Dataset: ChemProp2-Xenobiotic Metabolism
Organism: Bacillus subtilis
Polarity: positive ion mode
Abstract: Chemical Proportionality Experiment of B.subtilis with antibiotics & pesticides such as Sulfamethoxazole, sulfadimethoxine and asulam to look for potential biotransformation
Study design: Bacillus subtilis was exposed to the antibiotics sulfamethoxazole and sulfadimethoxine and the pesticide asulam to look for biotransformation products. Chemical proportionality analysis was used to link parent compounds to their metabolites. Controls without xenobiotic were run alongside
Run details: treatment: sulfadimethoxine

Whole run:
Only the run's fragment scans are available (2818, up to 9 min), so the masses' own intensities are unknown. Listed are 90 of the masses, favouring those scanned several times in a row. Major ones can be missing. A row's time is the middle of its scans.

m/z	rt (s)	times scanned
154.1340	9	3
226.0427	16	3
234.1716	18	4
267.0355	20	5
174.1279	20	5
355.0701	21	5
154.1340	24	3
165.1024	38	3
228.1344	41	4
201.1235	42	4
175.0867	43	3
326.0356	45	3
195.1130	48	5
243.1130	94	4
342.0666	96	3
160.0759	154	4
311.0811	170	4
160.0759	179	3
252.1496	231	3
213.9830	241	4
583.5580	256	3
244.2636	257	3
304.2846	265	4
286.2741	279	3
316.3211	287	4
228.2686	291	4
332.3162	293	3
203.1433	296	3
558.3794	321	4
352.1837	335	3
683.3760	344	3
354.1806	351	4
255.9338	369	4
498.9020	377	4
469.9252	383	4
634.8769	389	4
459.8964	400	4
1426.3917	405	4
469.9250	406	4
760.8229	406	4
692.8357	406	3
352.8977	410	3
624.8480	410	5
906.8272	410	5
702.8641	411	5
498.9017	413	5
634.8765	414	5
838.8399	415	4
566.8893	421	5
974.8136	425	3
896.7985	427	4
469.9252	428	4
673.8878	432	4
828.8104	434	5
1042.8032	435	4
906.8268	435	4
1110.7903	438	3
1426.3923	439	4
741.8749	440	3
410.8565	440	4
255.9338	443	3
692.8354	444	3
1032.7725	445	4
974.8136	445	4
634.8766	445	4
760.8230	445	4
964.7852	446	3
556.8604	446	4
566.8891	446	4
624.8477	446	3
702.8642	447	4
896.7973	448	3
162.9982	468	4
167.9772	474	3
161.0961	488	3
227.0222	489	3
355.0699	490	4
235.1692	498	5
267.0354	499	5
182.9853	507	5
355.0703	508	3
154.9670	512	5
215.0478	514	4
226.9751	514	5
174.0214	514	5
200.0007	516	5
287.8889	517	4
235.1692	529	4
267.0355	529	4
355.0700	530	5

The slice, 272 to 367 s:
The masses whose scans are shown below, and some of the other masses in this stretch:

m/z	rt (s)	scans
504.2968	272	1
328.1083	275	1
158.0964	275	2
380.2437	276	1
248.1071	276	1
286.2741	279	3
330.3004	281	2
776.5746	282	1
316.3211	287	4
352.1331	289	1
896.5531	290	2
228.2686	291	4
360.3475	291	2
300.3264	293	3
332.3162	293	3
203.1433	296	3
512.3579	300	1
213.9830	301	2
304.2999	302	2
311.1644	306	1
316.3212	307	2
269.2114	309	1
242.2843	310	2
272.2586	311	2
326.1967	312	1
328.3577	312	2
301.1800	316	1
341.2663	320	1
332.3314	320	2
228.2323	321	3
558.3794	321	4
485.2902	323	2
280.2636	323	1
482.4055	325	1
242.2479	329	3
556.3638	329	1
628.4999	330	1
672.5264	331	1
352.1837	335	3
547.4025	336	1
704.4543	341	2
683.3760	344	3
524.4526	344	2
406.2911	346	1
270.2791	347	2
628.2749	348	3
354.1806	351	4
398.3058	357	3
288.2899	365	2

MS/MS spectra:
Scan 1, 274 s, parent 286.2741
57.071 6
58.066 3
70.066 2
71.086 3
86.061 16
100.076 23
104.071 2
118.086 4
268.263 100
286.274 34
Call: Ion C17H36NO2+, likely [M+H]+ of C17H35NO2; structure open. Confidence 0.90.
Peak formulas, by exact mass: m/z 57.071 C4H9+; m/z 86.061 C4H8NO+; m/z 100.076 C5H10NO+; m/z 118.086 C5H12NO2+; m/z 268.263 C17H34NO+ (loss of H2O); m/z 286.274 precursor

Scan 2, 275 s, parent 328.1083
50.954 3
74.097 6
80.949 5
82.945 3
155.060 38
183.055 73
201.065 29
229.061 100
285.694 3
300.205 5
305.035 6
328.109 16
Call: Ion formula C20H14N3O2+; adduct and structure open. Confidence 1.00.
Peak formulas, by exact mass: m/z 155.060 C10H7N2+; m/z 183.055 C11H7N2O+; m/z 201.065 C11H9N2O2+; m/z 328.109 precursor

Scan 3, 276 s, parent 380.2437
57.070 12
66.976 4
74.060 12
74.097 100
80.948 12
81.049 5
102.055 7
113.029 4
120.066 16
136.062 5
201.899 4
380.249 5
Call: Best ion formula, uncertain: C21H34NO5+. Confidence 0.80.
Peak formulas, by exact mass: m/z 57.070 C4H9+; m/z 74.060 C3H8NO+; m/z 74.097 C4H12N+; m/z 102.055 C4H8NO2+; m/z 120.066 C4H10NO3+

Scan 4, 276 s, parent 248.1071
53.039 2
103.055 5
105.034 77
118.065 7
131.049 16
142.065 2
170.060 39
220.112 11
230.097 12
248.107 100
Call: Ion C17H14NO+, likely [M+H]+ of C17H13NO; structure open. Confidence 1.00.
Peak formulas, by exact mass: m/z 103.055 C8H7+; m/z 105.034 C7H5O+; m/z 118.065 C8H8N+; m/z 131.049 C9H7O+; m/z 170.060 C11H8NO+ (loss of C6H6); m/z 220.112 C16H14N+ (loss of CO); m/z 230.097 C17H12N+ (loss of H2O); m/z 248.107 precursor
Structure candidates for C17H13NO [M+H]+, most likely first: 3-(1H-indol-2-yl)-1-phenylprop-2-en-1-one, O=C(C=Cc1cc2ccccc2[nH]1)c1ccccc1: 0.16; 3-(1H-indol-3-yl)-1-phenylprop-2-en-1-one, O=C(C=Cc1c[nH]c2ccccc12)c1ccccc1: 0.08; 3-(1H-indol-5-yl)-1-phenylprop-2-en-1-one, O=C(C=Cc1ccc2[nH]ccc2c1)c1ccccc1: 0.08; 1H-1-benzazepin-2-yl(phenyl)methanone, O=C(C1=CC=Cc2ccccc2N1)c1ccccc1: 0.06; something else: 0.62

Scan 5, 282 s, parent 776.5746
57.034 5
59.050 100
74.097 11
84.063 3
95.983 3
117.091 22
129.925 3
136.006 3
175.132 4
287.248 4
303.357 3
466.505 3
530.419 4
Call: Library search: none. No formula scored well. Low-mass fragments fit 117.091 C6H13O2+, 74.097 C4H12N+, 57.034 C3H5O+.

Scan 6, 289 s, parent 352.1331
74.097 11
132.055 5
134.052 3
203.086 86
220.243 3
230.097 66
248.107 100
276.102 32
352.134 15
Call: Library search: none. Ranked ion formulas (unconfirmed): C24H18NO2+ 0.77. Assuming C24H18NO2+: fragments: 276.102 C18H14NO2+, 248.107 C17H14NO+, 230.097 C17H12N+, 203.086 C16H11+.

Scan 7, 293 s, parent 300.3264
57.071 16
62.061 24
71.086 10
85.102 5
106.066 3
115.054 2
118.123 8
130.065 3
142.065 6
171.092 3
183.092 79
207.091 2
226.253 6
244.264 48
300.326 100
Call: Ion C19H42NO+, likely [M+H]+ of C19H41NO; structure open. Confidence 0.86. Likely class: Organonitrogen compounds.
Peak formulas, by exact mass: m/z 57.071 C4H9+; m/z 62.061 C2H8NO+; m/z 71.086 C5H11+; m/z 85.102 C6H13+; m/z 118.123 C6H16NO+; m/z 226.253 C15H32N+ (loss of C4H10O); m/z 244.264 C15H34NO+ (loss of C4H8); m/z 300.326 precursor

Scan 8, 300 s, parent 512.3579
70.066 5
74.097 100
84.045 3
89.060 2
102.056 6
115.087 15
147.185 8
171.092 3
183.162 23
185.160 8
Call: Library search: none. No formula scored well. Low-mass fragments fit 115.087 C5H11N2O+, 102.056 C4H8NO2+.

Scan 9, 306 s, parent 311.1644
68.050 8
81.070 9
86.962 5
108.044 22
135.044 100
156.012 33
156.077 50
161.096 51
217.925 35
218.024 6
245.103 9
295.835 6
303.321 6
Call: Tentatively Avobenzone, COc1ccc(C(=O)CC(=O)c2ccc(C(C)(C)C)cc2)cc1 or a related isomer (C20H22O3, [M+H]+). Confidence 0.60.
Peak formulas, by exact mass: m/z 81.070 C6H9+; m/z 135.044 C8H7O2+; m/z 161.096 C11H13O+
Structure candidates for C20H22O3 [M+H]+, most likely first: Avobenzone, COc1ccc(C(=O)CC(=O)c2ccc(C(C)(C)C)cc2)cc1: 0.39; something else: 0.61

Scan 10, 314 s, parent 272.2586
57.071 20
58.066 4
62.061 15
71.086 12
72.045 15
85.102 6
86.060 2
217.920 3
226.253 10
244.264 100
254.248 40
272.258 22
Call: Ion C16H34NO2+, likely [M+H]+ of C16H33NO2; structure open. Confidence 0.87.
Peak formulas, by exact mass: m/z 57.071 C4H9+; m/z 62.061 C2H8NO+; m/z 71.086 C5H11+; m/z 72.045 C3H6NO+; m/z 85.102 C6H13+; m/z 226.253 C15H32N+ (loss of CH2O2); m/z 244.264 C15H34NO+ (loss of CO); m/z 254.248 C16H32NO+ (loss of H2O); m/z 272.258 precursor

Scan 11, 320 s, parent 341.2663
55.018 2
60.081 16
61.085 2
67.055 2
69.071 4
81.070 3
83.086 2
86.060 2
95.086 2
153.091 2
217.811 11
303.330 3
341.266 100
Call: Ion formula C18H38NaO4+; adduct and structure open. Another ion of the same compound would help confirm this.

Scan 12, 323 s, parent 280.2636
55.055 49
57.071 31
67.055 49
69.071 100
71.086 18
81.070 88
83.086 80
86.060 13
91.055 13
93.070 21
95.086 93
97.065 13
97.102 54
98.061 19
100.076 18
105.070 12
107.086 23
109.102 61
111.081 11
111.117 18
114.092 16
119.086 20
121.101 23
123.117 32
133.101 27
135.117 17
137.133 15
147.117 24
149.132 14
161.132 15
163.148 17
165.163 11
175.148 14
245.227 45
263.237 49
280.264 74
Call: Tentatively the lipid FA 18:2 amide (C18H33NO, [M+H]+). Confidence 0.66.
Peak formulas, by exact mass: m/z 55.055 C4H7+; m/z 57.071 C4H9+; m/z 67.055 C5H7+; m/z 69.071 C5H9+; m/z 71.086 C5H11+; m/z 81.070 C6H9+; m/z 83.086 C6H11+; m/z 86.060 C4H8NO+; m/z 91.055 C7H7+; m/z 93.070 C7H9+; m/z 95.086 C7H11+; m/z 97.065 C6H9O+; m/z 97.102 C7H13+; m/z 98.061 C5H8NO+; m/z 100.076 C5H10NO+; m/z 105.070 C8H9+; m/z 107.086 C8H11+; m/z 109.102 C8H13+; m/z 111.081 C7H11O+; m/z 111.117 C8H15+; m/z 114.092 C6H12NO+; m/z 119.086 C9H11+; m/z 121.101 C9H13+; m/z 123.117 C9H15+; m/z 133.101 C10H13+; m/z 135.117 C10H15+; m/z 137.133 C10H17+; m/z 147.117 C11H15+; m/z 149.132 C11H17+; m/z 163.148 C12H19+; m/z 165.163 C12H21+; m/z 245.227 C18H29+ (loss of H2O + NH3); m/z 263.237 C18H31O+ (loss of NH3); m/z 280.264 precursor

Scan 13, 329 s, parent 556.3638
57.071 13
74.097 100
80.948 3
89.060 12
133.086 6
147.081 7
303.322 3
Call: Best ion formula, uncertain: C33H50NO6+. This spectrum alone may not be enough to confirm it. Confidence 0.53.
Peak formulas, by exact mass: m/z 57.071 C4H9+; m/z 74.097 C4H12N+; m/z 147.081 C10H11O+

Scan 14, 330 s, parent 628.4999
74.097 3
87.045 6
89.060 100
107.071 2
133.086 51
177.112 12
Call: Tentatively CCCCCCCCCCCCCCOCCOCCOCCOCCOCCOCCOCCOCCOCCO or a related isomer (C32H66O10, [M+NH4]+). Confidence 0.66. Likely class: Organooxygen compounds.
Peak formulas, by exact mass: m/z 87.045 C4H7O2+; m/z 89.060 C4H9O2+; m/z 133.086 C6H13O3+; m/z 177.112 C8H17O4+

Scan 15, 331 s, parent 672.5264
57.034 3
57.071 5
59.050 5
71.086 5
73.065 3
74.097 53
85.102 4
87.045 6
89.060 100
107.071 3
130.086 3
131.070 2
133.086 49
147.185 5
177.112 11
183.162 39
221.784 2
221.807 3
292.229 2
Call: Best ion formula, uncertain: C34H74NO11+. Confidence 0.87.
Peak formulas, by exact mass: m/z 57.071 C4H9+; m/z 59.050 C3H7O+; m/z 71.086 C5H11+; m/z 87.045 C4H7O2+; m/z 89.060 C4H9O2+; m/z 133.086 C6H13O3+; m/z 177.112 C8H17O4+

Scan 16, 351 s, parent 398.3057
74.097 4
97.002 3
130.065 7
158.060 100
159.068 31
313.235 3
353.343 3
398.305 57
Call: Best ion formula, uncertain: C26H40NO2+. Confidence 0.60.
Peak formulas, by exact mass: m/z 130.065 C9H8N+; m/z 158.060 C10H8NO+; m/z 159.068 C10H9NO+•; m/z 398.305 precursor
Structure candidates for C26H39NO2 [M+H]+, most likely first: CCCCCCCCCCCCCCCC(=O)OCc1ccc2cccnc2c1 (in silico): 0.05; quinolin-4-ylmethyl hexadecanoate, CCCCCCCCCCCCCCCC(=O)OCc1ccnc2ccccc12: 0.05; something else: 0.90

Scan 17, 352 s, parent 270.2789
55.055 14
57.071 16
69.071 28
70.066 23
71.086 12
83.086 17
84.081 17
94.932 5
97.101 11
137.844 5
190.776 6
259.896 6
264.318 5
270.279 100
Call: Ion formula C17H36NO+; adduct and structure open. Confidence 1.00.
Peak formulas, by exact mass: m/z 55.055 C4H7+; m/z 57.071 C4H9+; m/z 69.071 C5H9+; m/z 70.066 C4H8N+; m/z 71.086 C5H11+; m/z 83.086 C6H11+; m/z 84.081 C5H10N+; m/z 97.101 C7H13+; m/z 270.279 precursor

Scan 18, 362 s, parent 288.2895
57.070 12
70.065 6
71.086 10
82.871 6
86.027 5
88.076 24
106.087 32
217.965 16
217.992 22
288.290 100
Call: Ion formula C17H38NO2+; adduct and structure open. Confidence 0.99.
Peak formulas, by exact mass: m/z 57.070 C4H9+; m/z 70.065 C4H8N+; m/z 71.086 C5H11+; m/z 88.076 C4H10NO+; m/z 106.087 C4H12NO2+; m/z 288.290 precursor

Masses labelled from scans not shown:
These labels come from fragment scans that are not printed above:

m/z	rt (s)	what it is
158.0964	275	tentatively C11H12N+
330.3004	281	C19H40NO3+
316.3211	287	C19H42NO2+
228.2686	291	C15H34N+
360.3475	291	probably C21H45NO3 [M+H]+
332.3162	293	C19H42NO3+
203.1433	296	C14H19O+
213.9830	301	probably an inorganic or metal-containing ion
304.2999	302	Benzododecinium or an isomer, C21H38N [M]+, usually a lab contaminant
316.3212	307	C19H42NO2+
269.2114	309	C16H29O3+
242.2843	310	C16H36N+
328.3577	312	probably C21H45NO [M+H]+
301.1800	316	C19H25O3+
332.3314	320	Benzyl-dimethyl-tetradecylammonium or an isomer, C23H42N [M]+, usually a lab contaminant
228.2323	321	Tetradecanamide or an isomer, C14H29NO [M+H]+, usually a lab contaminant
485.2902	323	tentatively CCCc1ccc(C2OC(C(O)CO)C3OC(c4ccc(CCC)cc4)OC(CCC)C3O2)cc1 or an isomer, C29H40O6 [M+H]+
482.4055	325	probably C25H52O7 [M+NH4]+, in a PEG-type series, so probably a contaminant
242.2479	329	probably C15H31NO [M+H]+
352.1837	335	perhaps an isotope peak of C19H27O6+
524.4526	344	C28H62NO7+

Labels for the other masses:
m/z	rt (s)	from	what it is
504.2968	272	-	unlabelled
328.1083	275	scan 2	C20H14N3O2+
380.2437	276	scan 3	tentatively C21H34NO5+
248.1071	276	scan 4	probably C17H13NO [M+H]+
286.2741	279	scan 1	probably C17H35NO2 [M+H]+
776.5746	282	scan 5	unlabelled
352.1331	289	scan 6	unlabelled
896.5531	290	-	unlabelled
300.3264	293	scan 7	probably C19H41NO [M+H]+
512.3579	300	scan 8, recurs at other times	unlabelled (perhaps background, or a peak's tail)
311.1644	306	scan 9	tentatively Avobenzone or an isomer, C20H22O3 [M+H]+
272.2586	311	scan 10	probably C16H33NO2 [M+H]+
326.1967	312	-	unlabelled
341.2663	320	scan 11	probably C18H38NaO4+
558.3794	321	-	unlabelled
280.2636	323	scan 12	tentatively FA 18:2 amide, C18H33NO [M+H]+
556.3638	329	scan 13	tentatively C33H50NO6+
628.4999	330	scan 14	tentatively CCCCCCCCCCCCCCOCCOCCOCCOCCOCCOCCOCCOCCOCCO or an isomer, C32H66O10 [M+NH4]+, usually a lab contaminant
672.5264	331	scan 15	tentatively C34H74NO11+, in a PEG-type series, so probably a contaminant
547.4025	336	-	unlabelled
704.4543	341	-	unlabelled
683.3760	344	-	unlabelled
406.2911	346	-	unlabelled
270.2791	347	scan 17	C17H36NO+
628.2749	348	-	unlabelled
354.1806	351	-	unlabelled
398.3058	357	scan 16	tentatively C26H40NO2+
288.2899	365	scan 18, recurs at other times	C17H38NO2+ (perhaps background, or a peak's tail)